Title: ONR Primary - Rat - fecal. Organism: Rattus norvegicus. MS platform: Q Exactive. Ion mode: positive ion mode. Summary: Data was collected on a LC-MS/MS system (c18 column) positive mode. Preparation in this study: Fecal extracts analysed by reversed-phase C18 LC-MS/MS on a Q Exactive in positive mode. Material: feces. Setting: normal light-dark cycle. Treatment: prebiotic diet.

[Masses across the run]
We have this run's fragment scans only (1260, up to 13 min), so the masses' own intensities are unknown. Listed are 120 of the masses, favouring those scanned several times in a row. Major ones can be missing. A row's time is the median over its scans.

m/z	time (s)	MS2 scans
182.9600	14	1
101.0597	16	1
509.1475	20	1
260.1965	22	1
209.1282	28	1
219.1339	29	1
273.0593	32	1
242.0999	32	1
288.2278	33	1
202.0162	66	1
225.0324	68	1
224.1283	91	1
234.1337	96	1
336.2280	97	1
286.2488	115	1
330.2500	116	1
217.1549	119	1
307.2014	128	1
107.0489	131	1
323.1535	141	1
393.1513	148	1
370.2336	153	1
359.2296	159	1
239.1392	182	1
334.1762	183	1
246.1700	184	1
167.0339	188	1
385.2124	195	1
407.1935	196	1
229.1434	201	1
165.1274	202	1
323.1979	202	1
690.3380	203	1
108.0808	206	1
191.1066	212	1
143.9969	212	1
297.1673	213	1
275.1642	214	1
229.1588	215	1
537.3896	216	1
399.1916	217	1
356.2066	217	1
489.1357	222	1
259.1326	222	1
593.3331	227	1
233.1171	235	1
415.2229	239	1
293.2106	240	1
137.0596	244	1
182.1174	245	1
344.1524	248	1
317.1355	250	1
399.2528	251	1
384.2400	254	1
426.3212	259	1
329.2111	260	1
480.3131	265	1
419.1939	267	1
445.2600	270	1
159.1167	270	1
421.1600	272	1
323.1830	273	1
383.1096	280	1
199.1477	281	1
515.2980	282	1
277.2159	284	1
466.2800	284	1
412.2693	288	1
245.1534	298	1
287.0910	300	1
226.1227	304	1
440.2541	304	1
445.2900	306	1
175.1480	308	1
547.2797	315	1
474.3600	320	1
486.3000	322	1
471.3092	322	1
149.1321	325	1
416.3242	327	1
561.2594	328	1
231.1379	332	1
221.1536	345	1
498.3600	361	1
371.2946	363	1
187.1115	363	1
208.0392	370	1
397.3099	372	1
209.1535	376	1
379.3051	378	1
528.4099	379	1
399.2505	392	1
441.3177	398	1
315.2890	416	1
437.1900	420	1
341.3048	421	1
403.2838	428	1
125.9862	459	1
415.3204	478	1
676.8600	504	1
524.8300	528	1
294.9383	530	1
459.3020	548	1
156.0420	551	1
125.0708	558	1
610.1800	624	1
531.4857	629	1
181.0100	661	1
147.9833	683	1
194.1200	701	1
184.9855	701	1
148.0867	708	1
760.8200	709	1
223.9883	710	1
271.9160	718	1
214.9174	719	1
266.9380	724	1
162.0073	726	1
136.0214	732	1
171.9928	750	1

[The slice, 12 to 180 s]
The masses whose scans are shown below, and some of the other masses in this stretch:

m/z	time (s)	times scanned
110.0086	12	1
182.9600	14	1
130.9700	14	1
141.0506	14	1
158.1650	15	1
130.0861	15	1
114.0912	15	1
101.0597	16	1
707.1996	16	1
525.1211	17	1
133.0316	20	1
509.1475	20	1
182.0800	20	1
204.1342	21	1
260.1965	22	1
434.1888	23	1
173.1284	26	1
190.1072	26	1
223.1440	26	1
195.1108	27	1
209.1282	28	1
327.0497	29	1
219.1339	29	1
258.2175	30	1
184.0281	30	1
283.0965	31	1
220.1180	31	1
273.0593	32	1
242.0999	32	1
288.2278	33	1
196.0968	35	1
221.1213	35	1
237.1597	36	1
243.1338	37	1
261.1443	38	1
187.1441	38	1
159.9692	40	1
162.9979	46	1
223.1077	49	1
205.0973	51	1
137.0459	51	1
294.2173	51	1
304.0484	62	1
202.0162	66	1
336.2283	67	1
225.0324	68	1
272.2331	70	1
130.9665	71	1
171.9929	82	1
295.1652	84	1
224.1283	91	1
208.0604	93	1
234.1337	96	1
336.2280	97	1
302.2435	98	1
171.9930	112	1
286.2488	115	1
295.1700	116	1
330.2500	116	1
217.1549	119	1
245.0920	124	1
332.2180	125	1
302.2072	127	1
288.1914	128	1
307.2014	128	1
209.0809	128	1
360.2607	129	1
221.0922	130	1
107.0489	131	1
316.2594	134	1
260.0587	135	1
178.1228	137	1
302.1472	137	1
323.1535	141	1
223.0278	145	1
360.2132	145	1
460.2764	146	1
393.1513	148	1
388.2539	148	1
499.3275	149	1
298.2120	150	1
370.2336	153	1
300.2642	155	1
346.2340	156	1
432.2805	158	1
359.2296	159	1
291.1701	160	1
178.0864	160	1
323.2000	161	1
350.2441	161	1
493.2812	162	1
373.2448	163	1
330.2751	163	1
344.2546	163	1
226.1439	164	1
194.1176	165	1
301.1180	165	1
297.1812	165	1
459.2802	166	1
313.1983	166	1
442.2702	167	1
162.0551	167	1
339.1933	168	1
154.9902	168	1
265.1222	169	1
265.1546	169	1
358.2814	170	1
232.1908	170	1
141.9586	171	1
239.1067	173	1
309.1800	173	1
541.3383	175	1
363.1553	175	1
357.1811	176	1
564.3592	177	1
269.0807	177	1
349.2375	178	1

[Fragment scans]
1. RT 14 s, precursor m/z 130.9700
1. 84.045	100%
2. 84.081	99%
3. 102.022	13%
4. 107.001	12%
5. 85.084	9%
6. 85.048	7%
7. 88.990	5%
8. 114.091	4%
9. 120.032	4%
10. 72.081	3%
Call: Unassigned.

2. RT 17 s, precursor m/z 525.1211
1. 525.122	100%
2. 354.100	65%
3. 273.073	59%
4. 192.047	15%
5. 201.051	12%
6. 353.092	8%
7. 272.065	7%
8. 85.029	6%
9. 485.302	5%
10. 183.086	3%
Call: Best ion formula, uncertain: C18H30KO15+. This ion alone may not settle the call.

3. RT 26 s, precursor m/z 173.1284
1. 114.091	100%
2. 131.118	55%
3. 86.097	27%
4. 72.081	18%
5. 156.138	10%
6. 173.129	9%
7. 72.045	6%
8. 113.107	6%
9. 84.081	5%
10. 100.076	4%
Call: [M+H]+ of N-(4-acetamidobutyl)acetamide (C8H16N2O2); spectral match. CC(=O)NCCCCNC(C)=O.
Peaks: 72.045 = C3H6NO+ (C5H11NO lost) | 72.081 = C4H10N+ (C4H7NO2 lost) | 84.081 = C5H10N+ (C3H7NO2 lost) | 86.097 = C5H12N+ (C3H5NO2 lost) | 100.076 = C5H10NO+ (*CCCNC(C)=O) | 113.107 = C6H13N2+ (C2H4O2 lost) | 114.091 = C6H12NO+ (*CCCCNC(C)=O) | 131.118 = C6H15N2O+ (C2H2O lost) | 173.129 = C8H17N2O2+ precursor

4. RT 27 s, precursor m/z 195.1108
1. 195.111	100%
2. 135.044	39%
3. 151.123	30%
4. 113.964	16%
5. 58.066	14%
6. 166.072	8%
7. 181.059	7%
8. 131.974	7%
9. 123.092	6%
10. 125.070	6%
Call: Comes out with scan 3, and the two masses fit one molecule, C8H16N2O2, as [M+H]+ there and [M+Na]+ here. That would make the ion C8H16N2NaO2+.

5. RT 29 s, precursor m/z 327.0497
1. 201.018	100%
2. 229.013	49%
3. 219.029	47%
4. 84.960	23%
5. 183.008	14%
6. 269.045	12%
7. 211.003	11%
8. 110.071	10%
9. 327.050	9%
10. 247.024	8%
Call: Reads as metal adduct ion. Confidence 0.68.

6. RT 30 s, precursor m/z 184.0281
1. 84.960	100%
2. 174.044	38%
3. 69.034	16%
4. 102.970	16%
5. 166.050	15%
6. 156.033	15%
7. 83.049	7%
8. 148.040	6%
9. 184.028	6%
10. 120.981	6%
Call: Reads as inorganic or metal-containing ion. Confidence 0.80.

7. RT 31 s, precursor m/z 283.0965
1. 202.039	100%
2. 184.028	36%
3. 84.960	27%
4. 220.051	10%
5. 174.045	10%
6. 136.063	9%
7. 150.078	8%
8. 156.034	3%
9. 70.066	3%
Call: Likely calcium adduct ion: CaC11H19N2O4+. Confidence 0.77.

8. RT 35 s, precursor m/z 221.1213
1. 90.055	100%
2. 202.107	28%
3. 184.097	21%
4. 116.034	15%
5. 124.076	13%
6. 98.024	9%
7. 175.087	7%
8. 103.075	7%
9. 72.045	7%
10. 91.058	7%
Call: [M+H]+ of C9H17NO5, probably pantothenic acid, CC(C)(CO)C(O)C(=O)NCCC(=O)O. What was isolated is the M+1 isotope of that ion. Confidence 0.81.

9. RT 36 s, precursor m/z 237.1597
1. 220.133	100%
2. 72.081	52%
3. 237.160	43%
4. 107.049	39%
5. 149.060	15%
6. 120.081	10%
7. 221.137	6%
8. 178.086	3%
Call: Tentatively N-(4-aminobutyl)-3-(4-hydroxyphenyl)propanimidic acid, NCCCCNC(=O)CCc1ccc(O)cc1 (C13H20N2O2, [M+H]+). Confidence 0.64.
Peaks: 72.081 = C4H10N+ (C9H11NO2 lost) | 107.049 = C7H7O+ (C6H14N2O lost) | 120.081 = C8H10N+ (C5H11NO2 lost) | 149.060 = C9H9O2+ (C4H12N2 lost) | 220.133 = C13H18NO2+ (NH3 lost) | 237.160 = C13H21N2O2+ precursor
Structure candidates for C13H20N2O2 [M+H]+, most likely first: N-(4-aminobutyl)-3-(4-hydroxyphenyl)propanimidic acid, NCCCCNC(=O)CCc1ccc(O)cc1, p=64% | N-(4-aminobutyl)-3-(2-hydroxyphenyl)propanamide, NCCCCNC(=O)CCc1ccccc1O, p=3% | other, p=33%

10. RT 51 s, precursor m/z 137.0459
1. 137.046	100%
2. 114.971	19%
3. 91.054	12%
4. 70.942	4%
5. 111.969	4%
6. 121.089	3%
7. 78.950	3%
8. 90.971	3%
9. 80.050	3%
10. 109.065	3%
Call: Best ion formula, uncertain: C5H5N4O+. This spectrum alone may not be enough to confirm it.

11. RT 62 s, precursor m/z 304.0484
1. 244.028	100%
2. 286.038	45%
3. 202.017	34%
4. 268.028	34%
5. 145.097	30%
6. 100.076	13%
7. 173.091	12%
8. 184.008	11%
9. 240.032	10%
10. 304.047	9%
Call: Likely formula C11H13NO7S ([M+H]+, ion C11H14NO7S+). Confidence 0.72.
Peaks: 100.076 = C5H10NO+ | 202.017 = C7H8NO4S+ (C4H6O3 lost) | 240.032 = C10H10NO4S+ (CH2O2 + H2O lost) | 244.028 = C9H10NO5S+ (C2H4O2 lost) | 268.028 = C11H10NO5S+ (2 H2O lost) | 286.038 = C11H12NO6S+ (H2O lost) | 304.047 = C11H14NO7S+ precursor

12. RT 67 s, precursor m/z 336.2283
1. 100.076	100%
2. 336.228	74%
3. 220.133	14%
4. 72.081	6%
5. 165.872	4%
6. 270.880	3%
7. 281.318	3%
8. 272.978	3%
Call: Best ion formula, uncertain: C18H30N3O3+. Confidence 0.72.
Peaks: 72.081 = C4H10N+ | 100.076 = C5H10NO+ | 220.133 = C13H18NO2+ (C5H12N2O lost) | 336.228 = C18H30N3O3+ precursor

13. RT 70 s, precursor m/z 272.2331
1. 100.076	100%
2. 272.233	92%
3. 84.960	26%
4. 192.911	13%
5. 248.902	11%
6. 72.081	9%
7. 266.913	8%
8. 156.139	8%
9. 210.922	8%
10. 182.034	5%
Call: Likely formula C14H29N3O2 ([M+H]+, ion C14H30N3O2+). Confidence 0.79.
Peaks: 72.081 = C4H10N+ | 100.076 = C5H10NO+ (C9H20N2O lost) | 156.139 = C9H18NO+ (C5H12N2O lost) | 272.233 = C14H30N3O2+ precursor
Structure candidates for C14H29N3O2 [M+H]+, most likely first: CCCCC(=O)NCCCCNCCCNC(C)=O (in silico), p=17% | CCC(C)C(=O)NCCCCNCCCNC(C)=O (in silico), p=3% | other, p=80%

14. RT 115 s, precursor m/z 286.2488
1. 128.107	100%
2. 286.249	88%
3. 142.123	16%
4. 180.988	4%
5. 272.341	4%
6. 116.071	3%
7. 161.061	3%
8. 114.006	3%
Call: Likely formula C15H31N3O2 ([M+H]+, ion C15H32N3O2+). Confidence 0.84.
Peaks: 128.107 = C7H14NO+ (C8H18N2O lost) | 142.123 = C8H16NO+ (C7H16N2O lost) | 286.249 = C15H32N3O2+ precursor
Structure candidates for C15H31N3O2 [M+H]+, most likely first: CCCC(=O)NCCCCNCCCNC(=O)CCC (in silico), p=9% | CC(C)C(=O)NCCCCNCCCNC(=O)C(C)C (in silico), p=6% | other, p=85%

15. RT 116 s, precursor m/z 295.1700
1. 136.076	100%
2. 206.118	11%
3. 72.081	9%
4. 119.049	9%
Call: By mass alone: 72.081 C4H10N+.

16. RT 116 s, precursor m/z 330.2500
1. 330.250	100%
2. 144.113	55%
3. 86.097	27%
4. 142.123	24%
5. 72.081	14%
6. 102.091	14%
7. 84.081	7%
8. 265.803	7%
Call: Best ion formula, uncertain: C15H32N5O3+. Confidence 0.75.
Peaks: 72.081 = C4H10N+ | 84.081 = C5H10N+ | 86.097 = C5H12N+ | 102.091 = C5H12NO+ | 142.123 = C8H16NO+ (C7H16N4O2 lost) | 144.113 = C6H14N3O+ (C9H18N2O2 lost) | 330.250 = C15H32N5O3+ precursor

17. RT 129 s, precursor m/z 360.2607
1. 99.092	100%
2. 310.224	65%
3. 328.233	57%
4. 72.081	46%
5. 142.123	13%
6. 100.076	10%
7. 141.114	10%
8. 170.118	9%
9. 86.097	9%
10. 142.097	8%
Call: Ranked ion formulas (unconfirmed): C16H34N5O4+ 0.61. Top candidate: [M+H]+ of C16H33N5O4. Under C16H34N5O4+: fragments: 328.233 C15H30N5O3+, 310.224 C15H28N5O2+, 170.118 C9H16NO2+, 142.123 C8H16NO+, 142.097 C6H12N3O+, 141.114 C6H13N4+, 100.076 C5H10NO+, 99.092 C5H11N2+, 86.097 C5H12N+, 72.081 C4H10N+.

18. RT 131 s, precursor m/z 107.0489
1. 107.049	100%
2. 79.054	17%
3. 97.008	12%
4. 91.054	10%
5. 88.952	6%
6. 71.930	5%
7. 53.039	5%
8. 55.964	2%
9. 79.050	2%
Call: Ion formula C7H7O+; adduct and structure open.

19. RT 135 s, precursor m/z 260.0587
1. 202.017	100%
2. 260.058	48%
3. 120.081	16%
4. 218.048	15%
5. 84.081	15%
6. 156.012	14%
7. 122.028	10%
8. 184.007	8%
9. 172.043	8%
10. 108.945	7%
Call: Ranked ion formulas (unconfirmed): C10H14NO5S+ 0.83; C13H11ClN3O+ 0.17. Top candidate: [M+H]+ of C10H13NO5S. Under C10H14NO5S+: assigned ions: 218.048 C8H12NO4S+, 202.017 C7H8NO4S+, 184.007 C7H6NO3S+, 172.043 C7H10NO2S+, 156.012 C6H6NO2S+, 122.028 C3H8NO2S+, 120.081 C8H10N+, 84.081 C5H10N+. Precursor loses C2H2O to 218.048.

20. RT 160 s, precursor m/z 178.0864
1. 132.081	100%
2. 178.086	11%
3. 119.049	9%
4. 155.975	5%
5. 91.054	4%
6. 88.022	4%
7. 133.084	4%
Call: Likely formula C10H11NO2 ([M+H]+, ion C10H12NO2+). Confidence 0.94.
Peaks: 91.054 = C7H7+ (C3H5NO2 lost) | 119.049 = C8H7O+ (C2H5NO lost) | 132.081 = C9H10N+ (CH2O2 lost) | 178.086 = C10H12NO2+ precursor
Structure candidates for C10H11NO2 [M+H]+, most likely first: 1,2,3,4-Tetrahydroisoquinoline-3-carboxylic acid, O=C(O)C1Cc2ccccc2CN1, p=12% | O=C(O)C1NCCc2ccccc21, p=3% | other, p=85%

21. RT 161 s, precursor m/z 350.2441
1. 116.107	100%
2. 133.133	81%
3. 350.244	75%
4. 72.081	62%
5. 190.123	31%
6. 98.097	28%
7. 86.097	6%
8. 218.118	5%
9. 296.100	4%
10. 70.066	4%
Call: Likely formula C19H31N3O3 ([M+H]+, ion C19H32N3O3+). Confidence 0.96. Likely class: Carboxylic acids and derivatives.
Peaks: 70.066 = C4H8N+ | 72.081 = C4H10N+ | 86.097 = C5H12N+ | 98.097 = C6H12N+ | 116.107 = C6H14NO+ | 133.133 = C6H17N2O+ | 190.123 = C12H16NO+ (C7H16N2O2 lost) | 218.118 = C13H16NO2+ (C6H16N2O lost) | 350.244 = C19H32N3O3+ precursor

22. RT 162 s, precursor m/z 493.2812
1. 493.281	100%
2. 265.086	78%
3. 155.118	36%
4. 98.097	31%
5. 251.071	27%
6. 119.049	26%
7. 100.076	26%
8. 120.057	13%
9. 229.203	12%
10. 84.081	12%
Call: [M+H]+ of C28H36N4O4; a weak lead is O=C1C2c3cc(ccc3OC2c2ccc(O)cc2)C2CC(O)=NCCCN1CCCCNCCCN2 or something close to it. Confidence 0.51.
Peaks: 84.081 = C5H10N+ | 98.097 = C6H12N+ | 100.076 = C5H10NO+ | 119.049 = C8H7O+ | 120.057 = C8H8O+• | 155.118 = C8H15N2O+ | 229.203 = C11H25N4O+ | 251.071 = C16H11O3+ | 265.086 = C17H13O3+ | 493.281 = C28H37N4O4+ precursor
Structure candidates for C28H36N4O4 [M+H]+, most likely first: O=C1C2c3cc(ccc3OC2c2ccc(O)cc2)C2CC(O)=NCCCN1CCCCNCCCN2, p=35% | O=C1CC2NCCCNCCCCN(CCCN1)C(=O)C=Cc1ccc(O)c(c1)Oc1ccc2cc1, p=12% | O=C1CC2NCCCNCCCCN(CCCN1)C(=O)C1c3c(cccc32)OC1c1ccc(O)cc1, p=11% | O=C1CC2NCCCCNCCCN(CCCN1)C(=O)C1c3cc2ccc3OC1c1ccc(O)cc1, p=6% | other, p=36%

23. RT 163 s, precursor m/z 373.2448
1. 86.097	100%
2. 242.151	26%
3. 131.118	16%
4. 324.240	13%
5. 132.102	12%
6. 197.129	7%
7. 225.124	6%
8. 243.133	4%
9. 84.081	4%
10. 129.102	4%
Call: [M+H]+ of C17H32N4O5; a weak lead is Gln-Leu-Ile, CCC(C)C(NC(=O)C(CC(C)C)NC(=O)C(N)CCC(N)=O)C(=O)O or something close to it. Confidence 0.51.
Peaks: 84.081 = C5H10N+ | 86.097 = C5H12N+ | 129.102 = C6H13N2O+ | 131.118 = C6H15N2O+ | 132.102 = C6H14NO2+ | 197.129 = C10H17N2O2+ (C7H16N2O3 lost) | 225.124 = C11H17N2O3+ (C6H16N2O2 lost) | 242.151 = C11H20N3O3+ (C6H13NO2 lost)

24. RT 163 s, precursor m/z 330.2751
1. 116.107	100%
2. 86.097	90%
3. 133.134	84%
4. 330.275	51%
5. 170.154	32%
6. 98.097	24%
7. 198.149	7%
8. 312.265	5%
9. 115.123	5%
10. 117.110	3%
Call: Likely formula C17H35N3O3 ([M+H]+, ion C17H36N3O3+). Confidence 0.98.
Peaks: 86.097 = C5H12N+ | 98.097 = C6H12N+ | 115.123 = C6H15N2+ | 116.107 = C6H14NO+ | 133.134 = C6H17N2O+ (C11H19NO2 lost) | 170.154 = C10H20NO+ (C7H16N2O2 lost) | 198.149 = C11H20NO2+ (C6H16N2O lost) | 312.265 = C17H34N3O2+ (H2O lost) | 330.275 = C17H36N3O3+ precursor

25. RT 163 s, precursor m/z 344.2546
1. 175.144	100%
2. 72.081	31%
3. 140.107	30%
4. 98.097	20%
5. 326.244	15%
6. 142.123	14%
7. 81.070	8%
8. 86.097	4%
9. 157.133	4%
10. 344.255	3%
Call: Likely formula C17H33N3O4 ([M+H]+, ion C17H34N3O4+). Confidence 0.99.
Peaks: 72.081 = C4H10N+ | 81.070 = C6H9+ | 86.097 = C5H12N+ | 98.097 = C6H12N+ | 140.107 = C8H14NO+ | 142.123 = C8H16NO+ | 157.133 = C8H17N2O+ (C9H17NO3 lost) | 175.144 = C8H19N2O2+ (C9H15NO2 lost) | 326.244 = C17H32N3O3+ (H2O lost) | 344.255 = C17H34N3O4+ precursor

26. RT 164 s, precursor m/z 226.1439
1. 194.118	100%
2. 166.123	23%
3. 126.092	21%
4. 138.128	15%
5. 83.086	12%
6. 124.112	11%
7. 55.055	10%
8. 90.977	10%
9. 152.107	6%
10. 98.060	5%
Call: Likely formula C12H19NO3 ([M+H]+, ion C12H20NO3+). Confidence 0.88.
Peaks: 55.055 = C4H7+ (C8H13NO3 lost) | 83.086 = C6H11+ (C6H9NO3 lost) | 98.060 = C5H8NO+ (C7H12O2 lost) | 124.112 = C8H14N+ (C4H6O3 lost) | 126.092 = C7H12NO+ (C5H8O2 lost) | 138.128 = C9H16N+ (C3H4O3 lost) | 152.107 = C9H14NO+ (C3H6O2 lost) | 166.123 = C10H16NO+ (C2H4O2 lost) | 194.118 = C11H16NO2+ (CH4O lost)

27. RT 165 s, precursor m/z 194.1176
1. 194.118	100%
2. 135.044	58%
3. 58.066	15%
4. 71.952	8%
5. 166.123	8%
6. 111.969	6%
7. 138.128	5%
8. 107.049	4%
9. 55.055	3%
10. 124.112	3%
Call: [M]+ of C11H16NO2; a weak lead is (4-carboxyphenyl)methyl-trimethylazanium, C[N+](C)(C)Cc1ccc(C(=O)O)cc1 or something close to it. Confidence 0.51.
Peaks: 55.055 = C4H7+ (C7H9NO2 lost) | 58.066 = C3H8N+ (C8H8O2 lost) | 107.049 = C7H7O+ (C4H9NO lost) | 124.112 = C8H14N+ (C3H2O2 lost) | 135.044 = C8H7O2+ (C3H9N lost) | 138.128 = C9H16N+ (C2O2 lost) | 166.123 = C10H16NO+ (CO lost) | 194.118 = C11H16NO2+ precursor
Structure candidates for C11H16NO2 [M]+, most likely first: (4-carboxyphenyl)methyl-trimethylazanium, C[N+](C)(C)Cc1ccc(C(=O)O)cc1, p=29% | (3-carboxyphenyl)methyl-trimethylazanium, C[N+](C)(C)Cc1cccc(C(=O)O)c1, p=3% | other, p=68%

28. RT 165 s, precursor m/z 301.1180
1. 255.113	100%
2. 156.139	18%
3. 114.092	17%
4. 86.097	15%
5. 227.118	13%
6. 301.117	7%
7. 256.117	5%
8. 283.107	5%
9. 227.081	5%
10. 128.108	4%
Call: Likely formula C16H16N2O4 ([M+H]+, ion C16H17N2O4+). Confidence 0.91.
Peaks: 114.092 = C6H12NO+ (C10H5NO3 lost) | 227.081 = C13H11N2O2+ (C3H6O2 lost) | 227.118 = C14H15N2O+ (C2H2O3 lost) | 255.113 = C15H15N2O2+ (CH2O2 lost) | 301.117 = C16H17N2O4+ precursor

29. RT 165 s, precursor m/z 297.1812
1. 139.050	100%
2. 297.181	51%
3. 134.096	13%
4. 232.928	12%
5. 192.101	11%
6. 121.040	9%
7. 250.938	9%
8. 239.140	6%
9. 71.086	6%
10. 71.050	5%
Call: Best ion formula, uncertain: C15H25N2O4+. This spectrum alone may not be enough to confirm it. Confidence 0.69.
Peaks: 71.050 = C4H7O+ | 71.086 = C5H11+ | 121.040 = C6H5N2O+ (C9H20O3 lost) | 134.096 = C9H12N+ (C6H13NO4 lost) | 139.050 = C6H7N2O2+ (C9H18O2 lost) | 192.101 = C11H14NO2+ (C4H11NO2 lost) | 239.140 = C12H19N2O3+ (C3H6O lost) | 297.181 = C15H25N2O4+ precursor

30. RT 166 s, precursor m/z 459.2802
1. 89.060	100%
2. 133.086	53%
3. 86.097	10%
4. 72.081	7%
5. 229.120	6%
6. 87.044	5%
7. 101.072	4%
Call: By mass alone: 133.086 C6H13O3+, 89.060 C4H9O2+, 87.044 C4H7O2+, 86.097 C5H12N+, 72.081 C4H10N+.

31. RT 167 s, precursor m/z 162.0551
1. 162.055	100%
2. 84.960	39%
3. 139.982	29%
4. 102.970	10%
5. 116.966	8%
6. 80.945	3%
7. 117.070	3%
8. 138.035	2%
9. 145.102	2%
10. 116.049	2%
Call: Likely magnesium adduct ion: MgC3H12N3OS+. Confidence 0.56.

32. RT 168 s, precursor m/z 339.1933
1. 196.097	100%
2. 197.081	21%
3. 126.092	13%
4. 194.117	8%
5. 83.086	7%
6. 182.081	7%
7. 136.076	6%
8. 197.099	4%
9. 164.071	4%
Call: By mass alone: 136.076 C8H10NO+, 126.092 C7H12NO+, 83.086 C6H11+.

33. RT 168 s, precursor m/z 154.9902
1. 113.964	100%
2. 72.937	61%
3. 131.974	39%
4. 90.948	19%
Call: Reads as inorganic or metal-containing ion. Confidence 0.80.

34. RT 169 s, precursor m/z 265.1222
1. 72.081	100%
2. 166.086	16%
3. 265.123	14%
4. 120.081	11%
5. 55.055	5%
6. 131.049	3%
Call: Ranked ion formulas (unconfirmed): C10H21N2O4S+ 0.19. By mass alone: 120.081 C8H10N+, 72.081 C4H10N+.

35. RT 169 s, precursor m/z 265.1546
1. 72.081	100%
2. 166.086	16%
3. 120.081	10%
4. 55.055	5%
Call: [M+H]+ of C14H20N2O3; probably Valylphenylalanine, CC(C)C(N)C(=O)NC(Cc1ccccc1)C(=O)O or a near isomer. Confidence 0.86. Likely class: Carboxylic acids and derivatives.
Peaks: 55.055 = C4H7+ | 72.081 = C4H10N+ (C10H11NO3 lost) | 120.081 = C8H10N+ (C6H11NO3 lost) | 166.086 = C9H12NO2+ (C5H9NO lost)
Structure candidates for C14H20N2O3 [M+H]+, most likely first: Valylphenylalanine, CC(C)C(N)C(=O)NC(Cc1ccccc1)C(=O)O, p=38% | other, p=62%

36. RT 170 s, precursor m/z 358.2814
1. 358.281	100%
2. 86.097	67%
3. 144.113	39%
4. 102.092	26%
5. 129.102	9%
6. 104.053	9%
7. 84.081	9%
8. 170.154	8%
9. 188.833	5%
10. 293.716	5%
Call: Likely formula C17H35N5O3 ([M+H]+, ion C17H36N5O3+). Confidence 0.92.
Peaks: 84.081 = C5H10N+ | 86.097 = C5H12N+ | 102.092 = C5H12NO+ | 129.102 = C6H13N2O+ | 144.113 = C6H14N3O+ | 170.154 = C10H20NO+ (C7H16N4O2 lost) | 358.281 = C17H36N5O3+ precursor
Structure candidates for C17H35N5O3 [M+H]+, most likely first: CC(C)CC(=O)NC(CC(C)C)C(=O)NC(CO)CCCNC(=N)N (in silico), p=13% | CCC(C)C(NC(=O)CC(C)C)C(=O)NC(CO)CCCNC(=N)N (in silico), p=3% | other, p=84%

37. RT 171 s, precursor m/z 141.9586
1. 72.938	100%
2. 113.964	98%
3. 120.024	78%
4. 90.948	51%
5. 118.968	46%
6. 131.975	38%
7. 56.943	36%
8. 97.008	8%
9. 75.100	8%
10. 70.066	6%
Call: Reads as inorganic or metal-containing ion. Confidence 0.80.

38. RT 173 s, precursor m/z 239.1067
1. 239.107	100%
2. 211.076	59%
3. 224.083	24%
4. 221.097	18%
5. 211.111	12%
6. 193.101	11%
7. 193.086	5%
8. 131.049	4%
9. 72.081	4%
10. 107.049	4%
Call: Ion formula C16H15O2+; adduct and structure open. Confidence 1.00.
Peaks: 107.049 = C7H7O+ (C9H8O lost) | 131.049 = C9H7O+ (C7H8O lost) | 193.101 = C15H13+ (CH2O2 lost) | 211.076 = C14H11O2+ (C2H4 lost) | 211.111 = C15H15O+ (CO lost) | 221.097 = C16H13O+ (H2O lost) | 224.083 = C15H12O2+• | 239.107 = C16H15O2+ precursor
Structure candidates for C16H14O2 [M+H]+, most likely first: 4,5,9,10-tetrahydropyrene-2,7-diol, Oc1cc2c3c(c1)CCc1cc(O)cc(c1-3)CC2, p=10% | other, p=90%

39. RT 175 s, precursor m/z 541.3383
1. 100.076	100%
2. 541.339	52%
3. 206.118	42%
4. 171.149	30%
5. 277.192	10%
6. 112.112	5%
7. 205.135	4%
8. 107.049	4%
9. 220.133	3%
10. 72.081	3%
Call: Best ion formula, uncertain: C30H45N4O5+. Confidence 0.84.
Peaks: 100.076 = C5H10NO+ | 112.112 = C7H14N+ | 171.149 = C9H19N2O+ | 206.118 = C12H16NO2+ | 277.192 = C16H25N2O2+ | 541.339 = C30H45N4O5+ precursor

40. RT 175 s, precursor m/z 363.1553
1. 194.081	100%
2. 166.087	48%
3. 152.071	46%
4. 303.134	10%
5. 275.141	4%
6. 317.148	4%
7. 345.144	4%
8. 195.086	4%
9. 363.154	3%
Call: Best ion formula, uncertain: C18H23N2O6+. Confidence 0.50.
Peaks: 152.071 = C8H10NO2+ | 166.087 = C9H12NO2+ (C9H11NO4 lost) | 194.081 = C10H12NO3+ (C8H11NO3 lost) | 303.134 = C16H19N2O4+ (C2H4O2 lost) | 345.144 = C18H21N2O5+ (H2O lost) | 363.154 = C18H23N2O6+ precursor

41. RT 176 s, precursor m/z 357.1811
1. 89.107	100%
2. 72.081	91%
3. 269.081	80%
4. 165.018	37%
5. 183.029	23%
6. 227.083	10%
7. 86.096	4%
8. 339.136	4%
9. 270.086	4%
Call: Best ion formula, uncertain: C20H25N2O4+. This ion alone may not settle the call. Confidence 0.52.
Peaks: 72.081 = C4H10N+ | 86.096 = C5H12N+ | 89.107 = C4H13N2+ | 165.018 = C8H5O4+ (C12H20N2 lost) | 227.083 = C13H11N2O2+ (C7H14O2 lost) | 269.081 = C16H13O4+ (C4H12N2 lost)

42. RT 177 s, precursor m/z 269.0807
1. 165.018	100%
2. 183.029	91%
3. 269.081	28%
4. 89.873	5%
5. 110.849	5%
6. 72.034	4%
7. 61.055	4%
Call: Best ion formula, uncertain: C16H13O4+. Confidence 0.81.
Peaks: 165.018 = C8H5O4+ (C8H8 lost) | 269.081 = C16H13O4+ precursor

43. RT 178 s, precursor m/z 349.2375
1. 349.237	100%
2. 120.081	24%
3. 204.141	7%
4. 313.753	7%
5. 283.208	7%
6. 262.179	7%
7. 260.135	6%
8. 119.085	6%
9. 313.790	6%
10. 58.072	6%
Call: By mass alone: 120.081 C8H10N+, 119.085 C9H11+.

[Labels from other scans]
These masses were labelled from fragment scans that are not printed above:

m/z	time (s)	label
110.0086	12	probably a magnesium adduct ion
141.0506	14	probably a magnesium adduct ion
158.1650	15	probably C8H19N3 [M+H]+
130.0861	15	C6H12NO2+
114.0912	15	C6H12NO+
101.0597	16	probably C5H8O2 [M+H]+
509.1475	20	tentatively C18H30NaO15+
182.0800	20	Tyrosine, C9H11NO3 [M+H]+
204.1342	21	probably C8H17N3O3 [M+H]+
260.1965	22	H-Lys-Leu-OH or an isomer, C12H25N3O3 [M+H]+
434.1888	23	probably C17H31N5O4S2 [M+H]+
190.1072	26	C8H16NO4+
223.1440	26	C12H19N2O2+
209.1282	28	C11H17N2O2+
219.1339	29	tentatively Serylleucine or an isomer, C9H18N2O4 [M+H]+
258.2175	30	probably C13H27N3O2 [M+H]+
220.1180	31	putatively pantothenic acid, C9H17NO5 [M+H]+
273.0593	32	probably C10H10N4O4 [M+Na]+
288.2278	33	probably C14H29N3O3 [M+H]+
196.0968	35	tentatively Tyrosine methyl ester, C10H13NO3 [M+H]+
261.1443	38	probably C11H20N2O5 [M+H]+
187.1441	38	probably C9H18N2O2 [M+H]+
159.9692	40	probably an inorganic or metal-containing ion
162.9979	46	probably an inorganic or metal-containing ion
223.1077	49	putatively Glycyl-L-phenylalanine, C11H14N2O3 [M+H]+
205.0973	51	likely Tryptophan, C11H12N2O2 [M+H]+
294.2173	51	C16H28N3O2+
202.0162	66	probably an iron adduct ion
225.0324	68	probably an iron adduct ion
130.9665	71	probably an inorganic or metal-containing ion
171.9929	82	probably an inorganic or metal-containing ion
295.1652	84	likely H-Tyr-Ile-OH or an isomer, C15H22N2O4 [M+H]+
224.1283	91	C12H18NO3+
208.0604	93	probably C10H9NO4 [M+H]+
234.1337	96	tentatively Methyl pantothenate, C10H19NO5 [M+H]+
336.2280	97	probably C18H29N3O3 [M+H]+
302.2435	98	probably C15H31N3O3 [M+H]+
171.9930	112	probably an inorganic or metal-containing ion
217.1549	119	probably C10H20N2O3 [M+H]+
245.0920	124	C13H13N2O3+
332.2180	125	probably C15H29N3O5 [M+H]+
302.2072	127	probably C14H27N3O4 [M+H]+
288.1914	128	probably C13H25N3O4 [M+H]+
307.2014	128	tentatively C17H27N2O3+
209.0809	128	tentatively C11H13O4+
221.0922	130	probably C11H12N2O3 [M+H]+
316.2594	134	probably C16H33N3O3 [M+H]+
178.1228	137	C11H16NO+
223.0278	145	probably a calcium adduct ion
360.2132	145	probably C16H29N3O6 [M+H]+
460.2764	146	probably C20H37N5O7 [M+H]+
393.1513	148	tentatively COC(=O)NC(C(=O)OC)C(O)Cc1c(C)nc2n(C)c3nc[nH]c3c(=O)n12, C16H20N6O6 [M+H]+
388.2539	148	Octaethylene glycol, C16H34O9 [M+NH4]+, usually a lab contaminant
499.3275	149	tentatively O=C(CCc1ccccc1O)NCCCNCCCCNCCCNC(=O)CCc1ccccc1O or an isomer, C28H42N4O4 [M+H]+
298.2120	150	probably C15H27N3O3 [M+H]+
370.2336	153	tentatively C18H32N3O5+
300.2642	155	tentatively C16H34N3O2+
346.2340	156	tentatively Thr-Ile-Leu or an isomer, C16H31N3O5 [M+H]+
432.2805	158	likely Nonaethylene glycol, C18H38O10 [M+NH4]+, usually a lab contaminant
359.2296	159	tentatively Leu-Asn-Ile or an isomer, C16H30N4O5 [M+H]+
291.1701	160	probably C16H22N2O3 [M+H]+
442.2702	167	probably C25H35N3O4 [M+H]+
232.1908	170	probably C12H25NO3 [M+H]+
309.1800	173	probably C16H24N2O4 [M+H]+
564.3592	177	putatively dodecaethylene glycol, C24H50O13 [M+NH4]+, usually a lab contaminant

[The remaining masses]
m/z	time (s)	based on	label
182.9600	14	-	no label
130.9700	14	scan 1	no label
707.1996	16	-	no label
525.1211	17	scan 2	tentatively C18H30KO15+
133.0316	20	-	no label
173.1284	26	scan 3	putatively N-(4-acetamidobutyl)acetamide, C8H16N2O2 [M+H]+
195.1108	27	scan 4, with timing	probably [M+Na]+ of the molecule that gives 173.1284 (putatively N-(4-acetamidobutyl)acetamide)
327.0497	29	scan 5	probably a metal adduct ion
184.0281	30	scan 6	probably an inorganic or metal-containing ion
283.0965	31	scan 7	probably a calcium adduct ion
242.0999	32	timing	probably [M+Na]+ of the molecule that gives 220.1180 (putatively pantothenic acid)
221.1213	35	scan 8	perhaps an isotope peak of C9H18NO5+
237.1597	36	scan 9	tentatively N-(4-aminobutyl)-3-(4-hydroxyphenyl)propanimidic acid, C13H20N2O2 [M+H]+
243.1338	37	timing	probably [M+H-H2O]+ of the molecule that gives 261.1443 (C11H20N2O5)
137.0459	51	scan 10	tentatively C5H5N4O+
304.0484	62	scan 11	probably C11H13NO7S [M+H]+
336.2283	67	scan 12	tentatively C18H30N3O3+
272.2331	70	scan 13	probably C14H29N3O2 [M+H]+
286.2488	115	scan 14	probably C15H31N3O2 [M+H]+
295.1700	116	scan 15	no label
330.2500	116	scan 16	tentatively C15H32N5O3+
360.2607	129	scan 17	no label
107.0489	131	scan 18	probably C7H7O+
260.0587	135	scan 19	no label
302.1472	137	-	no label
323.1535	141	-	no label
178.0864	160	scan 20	probably C10H11NO2 [M+H]+
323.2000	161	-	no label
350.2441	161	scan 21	probably C19H31N3O3 [M+H]+
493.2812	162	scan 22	tentatively O=C1C2c3cc(ccc3OC2c2ccc(O)cc2)C2CC(O)=NCCCN1CCCCNCCCN2 or an isomer, C28H36N4O4 [M+H]+
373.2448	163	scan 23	tentatively Gln-Leu-Ile or an isomer, C17H32N4O5 [M+H]+
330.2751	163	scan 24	probably C17H35N3O3 [M+H]+
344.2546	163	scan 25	probably C17H33N3O4 [M+H]+
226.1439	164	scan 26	probably C12H19NO3 [M+H]+
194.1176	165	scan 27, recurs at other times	tentatively (4-carboxyphenyl)methyl-trimethylazanium or an isomer, C11H16NO2 [M]+, usually a lab contaminant (perhaps background, or a peak's tail)
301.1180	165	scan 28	probably C16H16N2O4 [M+H]+
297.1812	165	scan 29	tentatively C15H25N2O4+
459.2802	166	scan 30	no label
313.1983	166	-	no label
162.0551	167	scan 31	probably a magnesium adduct ion
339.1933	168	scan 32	no label
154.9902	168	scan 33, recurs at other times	probably an inorganic or metal-containing ion (perhaps background, or a peak's tail)
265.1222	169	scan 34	no label
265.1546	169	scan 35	likely Valylphenylalanine or an isomer, C14H20N2O3 [M+H]+
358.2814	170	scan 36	probably C17H35N5O3 [M+H]+
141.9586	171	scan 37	probably an inorganic or metal-containing ion
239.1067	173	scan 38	C16H15O2+
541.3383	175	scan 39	tentatively C30H45N4O5+
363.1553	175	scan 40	tentatively C18H23N2O6+
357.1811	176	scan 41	tentatively C20H25N2O4+
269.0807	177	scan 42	tentatively C16H13O4+
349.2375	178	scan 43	no label

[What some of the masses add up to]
- At 26 s, 2 masses probably come from one molecule, putatively N-(4-acetamidobutyl)acetamide (C8H16N2O2): 173.1284 [M+H]+ and 195.1108 [M+Na]+.
- At 31 s, 2 masses probably come from one molecule, putatively pantothenic acid (C9H17NO5): 220.1180 [M+H]+ and 242.0999 [M+Na]+.
- At 38 s, 2 masses probably come from one molecule, C11H20N2O5: 261.1443 [M+H]+ and 243.1338 [M+H-H2O]+.